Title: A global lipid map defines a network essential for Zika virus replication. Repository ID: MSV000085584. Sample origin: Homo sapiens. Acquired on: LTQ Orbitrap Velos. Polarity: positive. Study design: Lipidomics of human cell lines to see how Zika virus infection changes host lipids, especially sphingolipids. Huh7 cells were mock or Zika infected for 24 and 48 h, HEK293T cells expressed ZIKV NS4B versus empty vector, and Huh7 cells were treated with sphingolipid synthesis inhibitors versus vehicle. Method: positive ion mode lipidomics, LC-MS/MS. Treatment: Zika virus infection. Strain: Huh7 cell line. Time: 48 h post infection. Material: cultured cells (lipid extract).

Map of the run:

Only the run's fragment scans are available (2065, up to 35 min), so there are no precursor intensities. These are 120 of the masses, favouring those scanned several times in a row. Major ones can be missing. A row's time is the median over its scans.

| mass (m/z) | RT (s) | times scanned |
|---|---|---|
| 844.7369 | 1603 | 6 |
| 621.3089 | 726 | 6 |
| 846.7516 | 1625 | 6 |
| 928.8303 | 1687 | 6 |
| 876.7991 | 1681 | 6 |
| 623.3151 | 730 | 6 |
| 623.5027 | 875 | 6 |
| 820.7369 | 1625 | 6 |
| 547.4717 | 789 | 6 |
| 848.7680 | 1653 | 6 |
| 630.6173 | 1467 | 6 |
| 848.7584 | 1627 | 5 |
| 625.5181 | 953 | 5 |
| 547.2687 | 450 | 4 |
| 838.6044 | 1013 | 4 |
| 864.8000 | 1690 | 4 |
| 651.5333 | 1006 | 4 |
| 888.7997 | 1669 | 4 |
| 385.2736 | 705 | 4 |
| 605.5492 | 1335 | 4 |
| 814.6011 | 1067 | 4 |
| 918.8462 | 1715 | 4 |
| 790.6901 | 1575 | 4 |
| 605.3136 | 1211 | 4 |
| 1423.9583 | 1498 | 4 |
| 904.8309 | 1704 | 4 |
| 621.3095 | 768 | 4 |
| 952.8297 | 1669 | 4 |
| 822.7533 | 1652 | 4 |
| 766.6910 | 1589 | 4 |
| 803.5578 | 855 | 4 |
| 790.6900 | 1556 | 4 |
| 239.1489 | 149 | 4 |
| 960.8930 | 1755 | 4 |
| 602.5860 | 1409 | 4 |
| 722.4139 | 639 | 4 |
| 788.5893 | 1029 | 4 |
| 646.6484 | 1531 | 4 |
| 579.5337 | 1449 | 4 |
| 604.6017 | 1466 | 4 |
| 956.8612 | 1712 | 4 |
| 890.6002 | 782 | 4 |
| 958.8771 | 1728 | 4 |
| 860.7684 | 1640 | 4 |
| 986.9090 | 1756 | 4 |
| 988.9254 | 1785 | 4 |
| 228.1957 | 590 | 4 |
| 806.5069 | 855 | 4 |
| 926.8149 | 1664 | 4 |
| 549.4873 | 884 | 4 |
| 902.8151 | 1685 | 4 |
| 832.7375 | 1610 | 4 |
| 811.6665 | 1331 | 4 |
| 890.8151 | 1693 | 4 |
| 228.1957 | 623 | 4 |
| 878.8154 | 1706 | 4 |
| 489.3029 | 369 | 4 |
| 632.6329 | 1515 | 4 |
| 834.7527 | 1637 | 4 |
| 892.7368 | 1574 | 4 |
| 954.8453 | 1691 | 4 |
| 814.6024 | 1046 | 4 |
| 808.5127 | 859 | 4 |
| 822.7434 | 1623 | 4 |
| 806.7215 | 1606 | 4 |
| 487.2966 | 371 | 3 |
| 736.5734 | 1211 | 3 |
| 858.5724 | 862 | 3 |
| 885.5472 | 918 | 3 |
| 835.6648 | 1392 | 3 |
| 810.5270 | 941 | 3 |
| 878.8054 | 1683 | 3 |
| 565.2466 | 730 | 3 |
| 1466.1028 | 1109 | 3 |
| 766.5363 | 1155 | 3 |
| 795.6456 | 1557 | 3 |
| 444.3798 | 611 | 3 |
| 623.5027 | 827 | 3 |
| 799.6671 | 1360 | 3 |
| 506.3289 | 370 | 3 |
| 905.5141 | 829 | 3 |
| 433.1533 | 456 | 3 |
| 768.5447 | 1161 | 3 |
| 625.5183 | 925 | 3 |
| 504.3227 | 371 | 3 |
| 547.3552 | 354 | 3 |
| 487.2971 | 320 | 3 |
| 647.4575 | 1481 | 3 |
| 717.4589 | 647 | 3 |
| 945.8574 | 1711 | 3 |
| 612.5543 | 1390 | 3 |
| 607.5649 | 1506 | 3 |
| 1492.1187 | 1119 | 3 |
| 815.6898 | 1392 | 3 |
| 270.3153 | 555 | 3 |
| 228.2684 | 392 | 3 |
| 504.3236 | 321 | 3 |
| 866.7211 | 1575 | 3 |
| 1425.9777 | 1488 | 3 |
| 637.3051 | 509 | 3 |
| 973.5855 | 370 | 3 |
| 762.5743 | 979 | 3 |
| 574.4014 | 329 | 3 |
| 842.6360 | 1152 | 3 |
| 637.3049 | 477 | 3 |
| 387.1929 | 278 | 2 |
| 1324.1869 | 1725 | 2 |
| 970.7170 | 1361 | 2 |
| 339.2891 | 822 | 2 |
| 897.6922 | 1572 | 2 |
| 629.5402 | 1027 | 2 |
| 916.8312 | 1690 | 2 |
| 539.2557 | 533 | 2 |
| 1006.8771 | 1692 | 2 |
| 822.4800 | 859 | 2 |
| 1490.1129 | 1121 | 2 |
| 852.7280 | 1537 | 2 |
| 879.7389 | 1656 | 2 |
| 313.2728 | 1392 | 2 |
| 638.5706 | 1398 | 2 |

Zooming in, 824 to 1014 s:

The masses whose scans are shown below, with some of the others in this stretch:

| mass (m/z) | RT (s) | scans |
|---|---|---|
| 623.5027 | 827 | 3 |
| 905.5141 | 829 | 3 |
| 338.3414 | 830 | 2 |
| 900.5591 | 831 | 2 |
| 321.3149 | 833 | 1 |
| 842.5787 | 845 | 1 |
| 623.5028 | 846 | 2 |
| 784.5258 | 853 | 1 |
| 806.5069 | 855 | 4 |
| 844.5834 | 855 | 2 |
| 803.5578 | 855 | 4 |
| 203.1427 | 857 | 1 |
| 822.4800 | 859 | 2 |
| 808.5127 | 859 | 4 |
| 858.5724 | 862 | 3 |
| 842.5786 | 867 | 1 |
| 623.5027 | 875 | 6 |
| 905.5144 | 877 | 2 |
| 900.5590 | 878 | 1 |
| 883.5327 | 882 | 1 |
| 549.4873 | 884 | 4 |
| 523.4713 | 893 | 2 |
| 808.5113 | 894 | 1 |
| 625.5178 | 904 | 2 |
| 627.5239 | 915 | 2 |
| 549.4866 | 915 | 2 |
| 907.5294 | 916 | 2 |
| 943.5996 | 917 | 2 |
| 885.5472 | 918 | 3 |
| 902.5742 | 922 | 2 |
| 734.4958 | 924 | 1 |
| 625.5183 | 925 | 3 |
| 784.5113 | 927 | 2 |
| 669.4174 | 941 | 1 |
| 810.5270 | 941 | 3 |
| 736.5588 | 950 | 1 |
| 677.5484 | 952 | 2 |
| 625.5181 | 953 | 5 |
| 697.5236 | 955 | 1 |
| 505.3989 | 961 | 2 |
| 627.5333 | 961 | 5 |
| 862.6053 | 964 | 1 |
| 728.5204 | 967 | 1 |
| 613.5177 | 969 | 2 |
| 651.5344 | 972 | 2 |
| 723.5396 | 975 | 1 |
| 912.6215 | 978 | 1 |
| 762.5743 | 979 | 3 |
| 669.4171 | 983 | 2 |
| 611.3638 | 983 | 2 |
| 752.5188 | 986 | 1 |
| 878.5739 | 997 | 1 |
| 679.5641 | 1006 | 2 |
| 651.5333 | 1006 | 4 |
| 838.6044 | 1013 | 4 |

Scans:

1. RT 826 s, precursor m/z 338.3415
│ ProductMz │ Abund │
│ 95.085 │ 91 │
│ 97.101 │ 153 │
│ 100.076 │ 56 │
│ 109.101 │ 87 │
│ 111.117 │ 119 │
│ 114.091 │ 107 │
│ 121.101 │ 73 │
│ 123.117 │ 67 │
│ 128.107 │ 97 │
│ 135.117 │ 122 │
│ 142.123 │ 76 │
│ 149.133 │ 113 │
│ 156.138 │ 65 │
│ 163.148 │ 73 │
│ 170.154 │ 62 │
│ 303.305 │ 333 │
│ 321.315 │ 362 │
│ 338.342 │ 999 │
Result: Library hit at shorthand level: FA 22:1 amide | C22H43NO | [M+H]+. (fatty acid amide).
Peak assignments:
  338.342 precursor
  321.315 C22H41O+ loss of NH3
  303.305 C22H39+ loss of H2O + NH3
  170.154 C10H20NO+ loss of C12H24
  163.148 C12H19+
  156.138 C9H18NO+ loss of C13H26
  149.133 C11H17+
  142.123 C8H16NO+ loss of C14H28
  135.117 C10H15+
  128.107 C7H14NO+
  123.117 C9H15+
  121.101 C9H13+
  114.091 C6H12NO+
  111.117 C8H15+
  109.101 C8H13+
  97.101 C7H13+

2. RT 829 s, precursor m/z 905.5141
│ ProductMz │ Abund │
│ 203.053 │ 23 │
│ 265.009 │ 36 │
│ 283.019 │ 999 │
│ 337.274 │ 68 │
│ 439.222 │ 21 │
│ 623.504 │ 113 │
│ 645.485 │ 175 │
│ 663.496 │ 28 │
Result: [M+Na]+ of PI 38:6, C47H79O13P. Estimated probability 0.98.
Peak assignments:
  337.274 C21H37O3+
  283.019 C6H13NaO9P+

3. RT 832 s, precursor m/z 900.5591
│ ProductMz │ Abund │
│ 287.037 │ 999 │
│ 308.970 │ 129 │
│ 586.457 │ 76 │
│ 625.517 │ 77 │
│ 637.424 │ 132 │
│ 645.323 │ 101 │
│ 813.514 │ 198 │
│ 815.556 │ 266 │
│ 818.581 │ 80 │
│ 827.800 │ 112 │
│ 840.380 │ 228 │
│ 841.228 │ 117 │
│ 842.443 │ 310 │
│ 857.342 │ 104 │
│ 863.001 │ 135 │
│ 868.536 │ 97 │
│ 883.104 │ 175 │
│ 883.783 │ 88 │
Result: Appears at about the same time as scan 2, and the two masses fit one molecule, C47H79O13P, as [M+Na]+ there and [M+NH4]+ here. The ion is then C47H83NO13P+.

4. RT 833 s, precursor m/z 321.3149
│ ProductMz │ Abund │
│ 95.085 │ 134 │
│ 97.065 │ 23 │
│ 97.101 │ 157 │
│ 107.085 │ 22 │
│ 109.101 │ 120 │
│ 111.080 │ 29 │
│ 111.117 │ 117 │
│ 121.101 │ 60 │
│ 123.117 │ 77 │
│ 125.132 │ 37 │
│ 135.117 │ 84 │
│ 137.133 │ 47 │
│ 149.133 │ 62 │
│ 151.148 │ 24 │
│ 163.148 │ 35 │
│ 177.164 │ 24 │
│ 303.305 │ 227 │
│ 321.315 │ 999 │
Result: Appears at about the same time as scan 1, and together they fit one molecule, C22H43NO, as [M+H]+ there and [M+H-NH3]+ here. The ion is then C22H41O+.
Peak assignments:
  321.315 precursor
  303.305 C22H39+ loss of H2O
  177.164 C13H21+ loss of C9H20O
  163.148 C12H19+ loss of C10H22O
  151.148 C11H19+ loss of C11H22O
  149.133 C11H17+ loss of C11H24O
  137.133 C10H17+ loss of C12H24O
  135.117 C10H15+ loss of C12H26O
  125.132 C9H17+ loss of C13H24O
  123.117 C9H15+ loss of C13H26O
  121.101 C9H13+
  111.117 C8H15+
  111.080 C7H11O+
  109.101 C8H13+
  107.085 C8H11+
  97.101 C7H13+
  97.065 C6H9O+
  95.085 C7H11+

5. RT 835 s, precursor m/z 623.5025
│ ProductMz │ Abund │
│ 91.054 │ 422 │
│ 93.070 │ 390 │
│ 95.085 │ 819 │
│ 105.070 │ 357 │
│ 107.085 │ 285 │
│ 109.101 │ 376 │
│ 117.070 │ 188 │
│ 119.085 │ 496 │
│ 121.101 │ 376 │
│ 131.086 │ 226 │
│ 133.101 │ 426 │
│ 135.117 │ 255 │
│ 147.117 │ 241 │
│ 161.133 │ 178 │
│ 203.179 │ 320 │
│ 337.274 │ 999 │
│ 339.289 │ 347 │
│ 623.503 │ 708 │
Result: Likely formula C41H68O5 ([M+H-H2O]+, ion C41H67O4+). Estimated probability 0.93. Likely class: Glycerolipids.
Peak assignments:
  623.503 precursor
  339.289 C21H39O3+
  337.274 C21H37O3+
  203.179 C15H23+
  161.133 C12H17+
  147.117 C11H15+
  135.117 C10H15+
  133.101 C10H13+
  131.086 C10H11+
  121.101 C9H13+
  119.085 C9H11+
  117.070 C9H9+
  109.101 C8H13+
  107.085 C8H11+
  105.070 C8H9+
  95.085 C7H11+
  93.070 C7H9+
  91.054 C7H7+

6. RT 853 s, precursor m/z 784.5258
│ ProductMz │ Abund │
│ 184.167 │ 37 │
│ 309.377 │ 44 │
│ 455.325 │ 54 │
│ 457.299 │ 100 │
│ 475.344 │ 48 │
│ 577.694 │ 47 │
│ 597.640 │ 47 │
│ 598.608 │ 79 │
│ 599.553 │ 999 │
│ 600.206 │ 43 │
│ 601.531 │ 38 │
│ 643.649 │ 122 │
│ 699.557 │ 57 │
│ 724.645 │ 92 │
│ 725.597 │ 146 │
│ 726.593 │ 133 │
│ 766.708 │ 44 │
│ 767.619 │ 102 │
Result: Best ion formula, uncertain: C48H70N3O6+. This ion alone may not settle the call. Much of the strong signal is not assigned to this ion.

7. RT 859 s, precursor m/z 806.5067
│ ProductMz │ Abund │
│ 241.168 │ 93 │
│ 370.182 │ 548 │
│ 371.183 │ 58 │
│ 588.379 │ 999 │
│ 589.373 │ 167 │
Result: Likely formula C48H69N3O6 ([M+Na]+, ion C48H69N3NaO6+). Estimated probability 0.75. Likely class: Benzene and substituted derivatives. This scan alone may not settle the call.
Peak assignments:
  589.373 C35H52NNaO5+•
  241.168 C14H22N2Na+

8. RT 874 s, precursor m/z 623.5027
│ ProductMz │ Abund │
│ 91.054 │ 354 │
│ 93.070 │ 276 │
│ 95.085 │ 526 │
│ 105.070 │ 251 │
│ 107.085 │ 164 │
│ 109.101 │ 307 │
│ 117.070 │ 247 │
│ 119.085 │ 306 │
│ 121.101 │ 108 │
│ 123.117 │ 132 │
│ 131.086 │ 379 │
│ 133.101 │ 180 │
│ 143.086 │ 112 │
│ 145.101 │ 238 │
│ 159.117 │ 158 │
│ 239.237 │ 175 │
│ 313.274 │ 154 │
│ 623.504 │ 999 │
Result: Composition C41H67O4+; not identified further. Estimated probability 0.98. Likely class: Glycerolipids.
Peak assignments:
  623.504 precursor
  313.274 C19H37O3+
  239.237 C16H31O+
  159.117 C12H15+
  145.101 C11H13+
  143.086 C11H11+
  133.101 C10H13+
  131.086 C10H11+
  123.117 C9H15+
  121.101 C9H13+
  119.085 C9H11+
  117.070 C9H9+
  109.101 C8H13+
  107.085 C8H11+
  105.070 C8H9+
  95.085 C7H11+
  93.070 C7H9+
  91.054 C7H7+

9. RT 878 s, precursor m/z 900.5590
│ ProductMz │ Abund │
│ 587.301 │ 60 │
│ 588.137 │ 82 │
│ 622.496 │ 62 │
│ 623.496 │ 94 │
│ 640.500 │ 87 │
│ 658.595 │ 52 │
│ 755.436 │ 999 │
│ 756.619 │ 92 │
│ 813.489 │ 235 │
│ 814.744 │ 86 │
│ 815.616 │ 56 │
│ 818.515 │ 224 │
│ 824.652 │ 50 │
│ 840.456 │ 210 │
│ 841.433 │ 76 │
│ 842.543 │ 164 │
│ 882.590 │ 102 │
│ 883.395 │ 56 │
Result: Best ion formula, uncertain: C47H83NO13P+. Estimated probability 0.56.
Peak assignments:
  818.515 C42H77NO12P+ loss of C5H6O
  813.489 C43H74O12P+ loss of C4H9NO
  755.436 C39H66NO11P+•

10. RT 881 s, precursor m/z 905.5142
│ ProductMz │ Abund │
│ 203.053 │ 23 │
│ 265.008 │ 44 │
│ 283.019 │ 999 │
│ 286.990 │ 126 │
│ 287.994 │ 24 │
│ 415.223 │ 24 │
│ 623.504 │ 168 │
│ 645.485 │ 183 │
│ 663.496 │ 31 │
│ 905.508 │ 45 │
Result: [M+Na]+ of PI 38:6, C47H79O13P. Estimated probability 0.98.
Peak assignments:
  905.508 precursor
  283.019 C6H13NaO9P+
  265.008 C6H11NaO8P+

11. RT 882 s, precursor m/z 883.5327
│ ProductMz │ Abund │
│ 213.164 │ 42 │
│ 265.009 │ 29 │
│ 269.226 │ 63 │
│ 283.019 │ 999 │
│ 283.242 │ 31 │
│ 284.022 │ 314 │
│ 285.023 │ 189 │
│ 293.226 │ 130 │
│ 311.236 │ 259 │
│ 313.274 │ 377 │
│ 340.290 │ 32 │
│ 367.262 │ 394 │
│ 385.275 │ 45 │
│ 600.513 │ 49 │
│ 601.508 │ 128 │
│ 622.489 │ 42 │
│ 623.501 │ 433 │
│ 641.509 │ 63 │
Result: Composition C47H80O13P+; not identified further. Estimated probability 0.91. Likely class: Glycerophospholipids.
Peak assignments:
  385.275 C25H37O3+
  313.274 C19H37O3+
  311.236 C22H31O+
  293.226 C22H29+
  269.226 C20H29+
  213.164 C16H21+

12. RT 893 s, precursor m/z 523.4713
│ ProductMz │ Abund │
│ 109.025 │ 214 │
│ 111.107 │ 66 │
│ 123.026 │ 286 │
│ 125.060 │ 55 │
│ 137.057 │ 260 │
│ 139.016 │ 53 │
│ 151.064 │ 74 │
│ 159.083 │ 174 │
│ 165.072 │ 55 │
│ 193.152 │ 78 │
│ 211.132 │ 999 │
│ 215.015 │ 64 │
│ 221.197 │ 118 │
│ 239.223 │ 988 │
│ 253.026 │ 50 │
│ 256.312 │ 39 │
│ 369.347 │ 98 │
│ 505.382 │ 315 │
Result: Composition C33H63O4+; not identified further. This scan alone may not settle the call.

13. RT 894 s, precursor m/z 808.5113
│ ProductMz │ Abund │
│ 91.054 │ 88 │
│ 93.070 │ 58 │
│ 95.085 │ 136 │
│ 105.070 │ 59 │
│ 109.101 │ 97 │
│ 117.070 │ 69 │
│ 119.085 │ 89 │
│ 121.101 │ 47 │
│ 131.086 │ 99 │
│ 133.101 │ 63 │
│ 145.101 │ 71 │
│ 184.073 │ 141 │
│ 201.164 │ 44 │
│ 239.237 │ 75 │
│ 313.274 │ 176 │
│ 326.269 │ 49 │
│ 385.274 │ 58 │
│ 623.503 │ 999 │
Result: phosphatidylserine; PS 38:6; C44H74NO10P; [M+H]+. Only the total of carbons and double bonds is known.
Peak assignments:
  385.274 C25H37O3+
  326.269 C19H36NO3+
  313.274 C19H37O3+
  239.237 C16H31O+
  201.164 C15H21+
  145.101 C11H13+
  133.101 C10H13+
  131.086 C10H11+
  121.101 C9H13+
  119.085 C9H11+
  117.070 C9H9+
  109.101 C8H13+
  105.070 C8H9+
  95.085 C7H11+
  93.070 C7H9+
  91.054 C7H7+

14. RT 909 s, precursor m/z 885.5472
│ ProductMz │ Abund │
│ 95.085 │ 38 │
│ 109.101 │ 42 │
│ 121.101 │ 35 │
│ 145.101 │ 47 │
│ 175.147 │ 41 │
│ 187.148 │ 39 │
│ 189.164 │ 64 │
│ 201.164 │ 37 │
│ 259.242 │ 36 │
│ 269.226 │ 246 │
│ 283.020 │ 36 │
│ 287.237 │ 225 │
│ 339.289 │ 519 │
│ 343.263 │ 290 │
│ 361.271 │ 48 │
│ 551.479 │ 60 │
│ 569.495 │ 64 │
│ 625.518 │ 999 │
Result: Likely formula C47H81O13P ([M+H]+, ion C47H82O13P+). Estimated probability 0.96. Likely class: Glycerophospholipids.
Peak assignments:
  569.495 C38H65O3+
  551.479 C31H68O5P+
  343.263 C23H35O2+
  339.289 C21H39O3+
  287.237 C20H31O+
  269.226 C20H29+
  189.164 C14H21+
  175.147 C13H19+
  145.101 C11H13+
  109.101 C8H13+

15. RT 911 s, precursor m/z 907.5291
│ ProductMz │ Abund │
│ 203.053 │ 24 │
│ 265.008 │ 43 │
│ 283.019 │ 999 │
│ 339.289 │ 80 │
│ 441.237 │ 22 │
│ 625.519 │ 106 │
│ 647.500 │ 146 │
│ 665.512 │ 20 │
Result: Elutes with scan 14, and the two masses fit one molecule, C47H81O13P, as [M+H]+ there and [M+Na]+ here. That would make the ion C47H81NaO13P+.
Peak assignments:
  339.289 C21H39O3+
  283.019 C6H13NaO9P+
  265.008 C6H11NaO8P+

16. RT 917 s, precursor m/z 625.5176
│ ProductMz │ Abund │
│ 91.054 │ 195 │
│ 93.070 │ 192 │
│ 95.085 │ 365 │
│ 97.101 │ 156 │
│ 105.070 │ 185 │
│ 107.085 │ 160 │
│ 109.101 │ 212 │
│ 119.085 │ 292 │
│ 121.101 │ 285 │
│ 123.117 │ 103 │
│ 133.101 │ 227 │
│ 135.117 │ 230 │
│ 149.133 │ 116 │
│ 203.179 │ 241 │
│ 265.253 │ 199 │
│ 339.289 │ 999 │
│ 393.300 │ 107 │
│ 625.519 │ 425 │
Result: Composition C41H69O4+; not identified further. Estimated probability 0.98. Likely class: Glycerolipids.
Peak assignments:
  625.519 precursor
  393.300 C24H41O4+
  339.289 C21H39O3+
  265.253 C18H33O+
  203.179 C15H23+
  149.133 C11H17+
  135.117 C10H15+
  133.101 C10H13+
  123.117 C9H15+
  121.101 C9H13+
  119.085 C9H11+
  109.101 C8H13+
  107.085 C8H11+
  105.070 C8H9+
  97.101 C7H13+
  95.085 C7H11+
  93.070 C7H9+
  91.054 C7H7+

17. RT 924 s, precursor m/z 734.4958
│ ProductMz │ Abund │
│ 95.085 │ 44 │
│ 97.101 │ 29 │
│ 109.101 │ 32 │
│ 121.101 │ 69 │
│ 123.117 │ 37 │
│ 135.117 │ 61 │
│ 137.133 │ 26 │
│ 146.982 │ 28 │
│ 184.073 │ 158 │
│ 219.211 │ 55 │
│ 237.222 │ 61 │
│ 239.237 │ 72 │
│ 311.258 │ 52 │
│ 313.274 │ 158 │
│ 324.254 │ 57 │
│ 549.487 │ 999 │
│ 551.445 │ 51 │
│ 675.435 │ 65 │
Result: Likely formula C38H72NO10P ([M+H]+, ion C38H73NO10P+). Estimated probability 0.99. Likely class: Glycerophospholipids.
Peak assignments:
  549.487 C35H65O4+ loss of C3H8NO6P
  324.254 C19H34NO3+
  313.274 C19H37O3+
  311.258 C19H35O3+
  239.237 C16H31O+
  237.222 C16H29O+
  219.211 C16H27+
  184.073 C5H15NO4P+
  135.117 C10H15+
  121.101 C9H13+
  95.085 C7H11+

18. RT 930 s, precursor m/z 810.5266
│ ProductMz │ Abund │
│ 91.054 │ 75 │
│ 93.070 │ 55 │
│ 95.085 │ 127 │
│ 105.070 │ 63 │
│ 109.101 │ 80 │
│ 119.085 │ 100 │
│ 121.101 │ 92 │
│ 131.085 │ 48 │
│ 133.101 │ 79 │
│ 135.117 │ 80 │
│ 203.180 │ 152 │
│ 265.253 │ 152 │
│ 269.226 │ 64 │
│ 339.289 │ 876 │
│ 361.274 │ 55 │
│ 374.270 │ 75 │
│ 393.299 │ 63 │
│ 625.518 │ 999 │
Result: Fragments are those of a phosphatidylserine. Mass fits PS 38:5, C44H76NO10P, as [M+H]+. Only the total of carbons and double bonds is known.
Peak assignments:
  393.299 C24H41O4+
  374.270 C23H36NO3+
  361.274 C23H37O3+
  339.289 C21H39O3+
  269.226 C20H29+
  265.253 C18H33O+
  203.180 C15H23+
  135.117 C10H15+
  133.101 C10H13+
  131.085 C10H11+
  121.101 C9H13+
  119.085 C9H11+
  109.101 C8H13+
  105.070 C8H9+
  95.085 C7H11+
  93.070 C7H9+
  91.054 C7H7+

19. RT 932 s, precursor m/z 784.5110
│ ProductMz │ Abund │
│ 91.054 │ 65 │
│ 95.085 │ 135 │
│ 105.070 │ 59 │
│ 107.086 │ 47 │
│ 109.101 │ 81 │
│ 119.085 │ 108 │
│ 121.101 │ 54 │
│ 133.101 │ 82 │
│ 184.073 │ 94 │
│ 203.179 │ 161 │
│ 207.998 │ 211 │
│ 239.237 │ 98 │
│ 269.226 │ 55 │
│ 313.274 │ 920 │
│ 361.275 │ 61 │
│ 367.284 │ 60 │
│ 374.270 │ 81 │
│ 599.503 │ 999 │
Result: Fragments are those of a phosphatidylserine. Mass fits PS 36:4, C42H74NO10P, as [M+H]+.
Peak assignments:
  599.503 C39H67O4+ loss of C3H8NO6P
  374.270 C23H36NO3+
  367.284 C22H39O4+
  361.275 C23H37O3+
  313.274 C19H37O3+
  269.226 C20H29+
  239.237 C16H31O+
  203.179 C15H23+
  133.101 C10H13+
  121.101 C9H13+
  119.085 C9H11+
  109.101 C8H13+
  107.086 C8H11+
  105.070 C8H9+
  95.085 C7H11+
  91.054 C7H7+

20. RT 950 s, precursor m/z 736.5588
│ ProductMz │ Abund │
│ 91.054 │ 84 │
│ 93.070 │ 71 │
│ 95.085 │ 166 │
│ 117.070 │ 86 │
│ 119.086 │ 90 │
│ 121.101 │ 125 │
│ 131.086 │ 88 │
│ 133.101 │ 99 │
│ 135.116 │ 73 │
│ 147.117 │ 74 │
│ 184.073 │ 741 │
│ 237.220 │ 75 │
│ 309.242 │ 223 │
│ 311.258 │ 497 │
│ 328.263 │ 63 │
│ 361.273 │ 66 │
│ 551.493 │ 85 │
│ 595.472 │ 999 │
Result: Small ions: 147.117 C11H15+, 135.116 C10H15+, 133.101 C10H13+, 131.086 C10H11+, 121.101 C9H13+, 119.086 C9H11+, 117.070 C9H9+, 95.085 C7H11+, 93.070 C7H9+, 91.054 C7H7+. No formula scored well. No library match.

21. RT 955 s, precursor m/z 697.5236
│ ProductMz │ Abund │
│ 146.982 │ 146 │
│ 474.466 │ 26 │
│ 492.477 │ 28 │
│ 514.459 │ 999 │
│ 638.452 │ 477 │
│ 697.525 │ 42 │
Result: [M+Na]+ of SM 32:1;O2, C37H75N2O6P. Estimated probability 0.97.
Peak assignments:
  697.525 precursor
  638.452 C34H66NNaO6P+ loss of C3H9N
  514.459 C32H61NNaO2+ loss of C5H14NO4P
  146.982 C2H5NaO4P+

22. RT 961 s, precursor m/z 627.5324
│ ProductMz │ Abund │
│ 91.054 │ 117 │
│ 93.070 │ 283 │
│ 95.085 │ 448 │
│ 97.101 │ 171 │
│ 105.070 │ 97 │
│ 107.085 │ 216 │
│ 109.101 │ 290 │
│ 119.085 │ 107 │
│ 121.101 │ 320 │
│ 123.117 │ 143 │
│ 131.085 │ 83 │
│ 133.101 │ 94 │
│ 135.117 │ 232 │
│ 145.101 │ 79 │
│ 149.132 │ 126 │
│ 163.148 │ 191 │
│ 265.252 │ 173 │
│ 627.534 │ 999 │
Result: Likely formula C41H72O5 ([M+H-H2O]+, ion C41H71O4+). Estimated probability 0.99. Likely class: Glycerolipids.
Peak assignments:
  627.534 precursor
  265.252 C18H33O+
  163.148 C12H19+
  149.132 C11H17+
  145.101 C11H13+
  135.117 C10H15+
  133.101 C10H13+
  131.085 C10H11+
  123.117 C9H15+
  121.101 C9H13+
  119.085 C9H11+
  109.101 C8H13+
  107.085 C8H11+
  105.070 C8H9+
  97.101 C7H13+
  95.085 C7H11+
  93.070 C7H9+
  91.054 C7H7+

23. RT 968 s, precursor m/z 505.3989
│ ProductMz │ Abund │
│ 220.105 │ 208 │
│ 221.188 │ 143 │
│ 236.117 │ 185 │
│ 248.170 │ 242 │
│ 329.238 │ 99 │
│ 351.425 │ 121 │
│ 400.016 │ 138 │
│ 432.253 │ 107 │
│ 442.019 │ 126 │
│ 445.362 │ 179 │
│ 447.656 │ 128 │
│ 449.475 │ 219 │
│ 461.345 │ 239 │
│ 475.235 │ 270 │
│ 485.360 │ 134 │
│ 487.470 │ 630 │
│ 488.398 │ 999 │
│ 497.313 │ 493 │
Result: Best ion formula, uncertain: C30H53N2O4+. Much of the strong signal is not assigned to this ion.

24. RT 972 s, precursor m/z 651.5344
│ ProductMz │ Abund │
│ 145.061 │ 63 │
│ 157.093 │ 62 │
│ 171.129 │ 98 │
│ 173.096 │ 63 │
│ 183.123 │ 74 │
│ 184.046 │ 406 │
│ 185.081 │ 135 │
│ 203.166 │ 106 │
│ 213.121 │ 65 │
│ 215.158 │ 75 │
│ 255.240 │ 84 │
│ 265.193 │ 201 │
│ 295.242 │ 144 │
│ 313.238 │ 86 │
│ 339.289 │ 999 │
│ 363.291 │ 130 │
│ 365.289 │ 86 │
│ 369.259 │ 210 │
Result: Best ion formula, uncertain: C43H71O4+.
Peak assignments:
  339.289 C21H39O3+
  313.238 C18H33O4+
  295.242 C22H31+
  185.081 C9H13O4+
  173.096 C12H13O+

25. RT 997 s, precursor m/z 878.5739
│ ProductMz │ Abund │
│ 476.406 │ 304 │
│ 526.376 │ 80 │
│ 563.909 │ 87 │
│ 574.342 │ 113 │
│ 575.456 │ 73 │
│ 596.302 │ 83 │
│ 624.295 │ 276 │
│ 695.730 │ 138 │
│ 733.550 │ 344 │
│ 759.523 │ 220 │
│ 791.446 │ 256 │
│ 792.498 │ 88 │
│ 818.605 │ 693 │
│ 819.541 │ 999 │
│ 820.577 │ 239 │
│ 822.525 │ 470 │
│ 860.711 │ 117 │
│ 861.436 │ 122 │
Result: Best ion formula, uncertain: C45H85NO13P+.

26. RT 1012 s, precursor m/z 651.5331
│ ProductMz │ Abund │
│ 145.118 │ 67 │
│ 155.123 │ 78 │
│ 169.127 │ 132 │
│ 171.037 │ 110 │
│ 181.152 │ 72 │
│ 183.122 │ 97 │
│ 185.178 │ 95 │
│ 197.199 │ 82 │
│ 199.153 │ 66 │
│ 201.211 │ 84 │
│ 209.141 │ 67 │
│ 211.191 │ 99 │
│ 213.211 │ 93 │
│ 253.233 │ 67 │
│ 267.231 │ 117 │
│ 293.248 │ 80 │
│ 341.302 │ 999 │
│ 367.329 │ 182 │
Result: Composition C43H71O4+; not identified further. This scan alone may not settle the call.

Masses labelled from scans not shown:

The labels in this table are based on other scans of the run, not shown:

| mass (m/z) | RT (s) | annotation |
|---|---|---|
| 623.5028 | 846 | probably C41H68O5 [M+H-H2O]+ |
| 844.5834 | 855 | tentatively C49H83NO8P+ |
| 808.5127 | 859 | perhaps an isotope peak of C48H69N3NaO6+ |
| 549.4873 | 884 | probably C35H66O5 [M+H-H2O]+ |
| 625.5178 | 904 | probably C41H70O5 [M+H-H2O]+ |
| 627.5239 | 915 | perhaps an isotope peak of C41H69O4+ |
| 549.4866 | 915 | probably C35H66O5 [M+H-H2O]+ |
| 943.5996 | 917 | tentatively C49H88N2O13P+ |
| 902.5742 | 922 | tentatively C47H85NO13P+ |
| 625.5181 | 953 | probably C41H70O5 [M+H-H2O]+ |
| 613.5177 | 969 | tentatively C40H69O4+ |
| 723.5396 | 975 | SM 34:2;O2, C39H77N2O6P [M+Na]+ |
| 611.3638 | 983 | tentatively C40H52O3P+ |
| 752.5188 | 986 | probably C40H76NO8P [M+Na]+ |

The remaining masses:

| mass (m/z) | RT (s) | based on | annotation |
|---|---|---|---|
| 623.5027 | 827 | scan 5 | probably C41H68O5 [M+H-H2O]+ |
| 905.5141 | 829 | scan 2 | PI 38:6, C47H79O13P [M+Na]+ |
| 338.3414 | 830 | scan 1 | putatively FA 22:1 amide, C22H43NO [M+H]+, usually a lab contaminant |
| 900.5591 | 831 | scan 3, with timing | probably [M+NH4]+ of the molecule that gives 905.5141 (PI 38:6) |
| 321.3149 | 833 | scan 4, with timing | probably [M+H-NH3]+ of the molecule that gives 338.3414 (putatively FA 22:1 amide), usually a lab contaminant |
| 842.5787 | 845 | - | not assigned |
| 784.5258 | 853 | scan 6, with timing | probably [M+H]+ of the molecule that gives 806.5069 (C48H69N3O6) |
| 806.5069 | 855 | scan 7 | probably C48H69N3O6 [M+Na]+ |
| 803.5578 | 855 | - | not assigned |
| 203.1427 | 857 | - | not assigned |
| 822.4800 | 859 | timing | probably [M+K]+ of the molecule that gives 806.5069 (C48H69N3O6) |
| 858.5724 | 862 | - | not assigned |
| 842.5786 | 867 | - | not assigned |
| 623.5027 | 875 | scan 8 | C41H67O4+ |
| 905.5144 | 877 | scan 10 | PI 38:6, C47H79O13P [M+Na]+ |
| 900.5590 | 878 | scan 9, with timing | probably [M+NH4]+ of the molecule that gives 905.5144 (PI 38:6) |
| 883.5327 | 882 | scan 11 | C47H80O13P+ |
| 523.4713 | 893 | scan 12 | probably C33H63O4+ |
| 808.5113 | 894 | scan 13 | PS 38:6, C44H74NO10P [M+H]+ |
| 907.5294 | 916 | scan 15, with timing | probably [M+Na]+ of the molecule that gives 885.5472 (C47H81O13P) |
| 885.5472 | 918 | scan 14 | probably C47H81O13P [M+H]+ |
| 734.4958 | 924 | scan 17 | probably C38H72NO10P [M+H]+ |
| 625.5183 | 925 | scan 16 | C41H69O4+ |
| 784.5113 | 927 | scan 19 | PS 36:4, C42H74NO10P [M+H]+ |
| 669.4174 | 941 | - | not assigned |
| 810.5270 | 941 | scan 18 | PS 38:5, C44H76NO10P [M+H]+ |
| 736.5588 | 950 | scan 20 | not assigned |
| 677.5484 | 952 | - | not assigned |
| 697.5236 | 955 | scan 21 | SM 32:1;O2, C37H75N2O6P [M+Na]+ |
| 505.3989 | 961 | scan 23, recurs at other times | tentatively C30H53N2O4+ (the spectrum may be mixed) (perhaps background, or a peak's tail) |
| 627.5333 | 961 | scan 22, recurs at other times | probably C41H72O5 [M+H-H2O]+ (perhaps background, or a peak's tail) |
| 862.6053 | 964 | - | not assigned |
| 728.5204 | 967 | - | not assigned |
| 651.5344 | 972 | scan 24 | tentatively C43H71O4+ |
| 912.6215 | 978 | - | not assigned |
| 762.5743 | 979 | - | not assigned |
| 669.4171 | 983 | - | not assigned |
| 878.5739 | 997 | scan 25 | tentatively C45H85NO13P+ |
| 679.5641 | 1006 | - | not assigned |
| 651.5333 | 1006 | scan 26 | probably C43H71O4+ |
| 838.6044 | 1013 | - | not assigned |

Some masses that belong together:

- At 829 s, 2 masses probably come from one molecule, PI 38:6 (C47H79O13P): 905.5141 [M+Na]+ and 900.5591 [M+NH4]+.
- At 830 s, 2 masses probably come from one molecule, putatively FA 22:1 amide (C22H43NO), usually a lab contaminant: 338.3414 [M+H]+ and 321.3149 [M+H-NH3]+.
- At 855 s, 3 masses probably come from one molecule, C48H69N3O6: 806.5069 [M+Na]+, 784.5258 [M+H]+ and 822.4800 [M+K]+.
- At 877 s, 2 masses probably come from one molecule, PI 38:6 (C47H79O13P): 905.5144 [M+Na]+ and 900.5590 [M+NH4]+.
- At 918 s, 2 masses probably come from one molecule, C47H81O13P: 885.5472 [M+H]+ and 907.5294 [M+Na]+.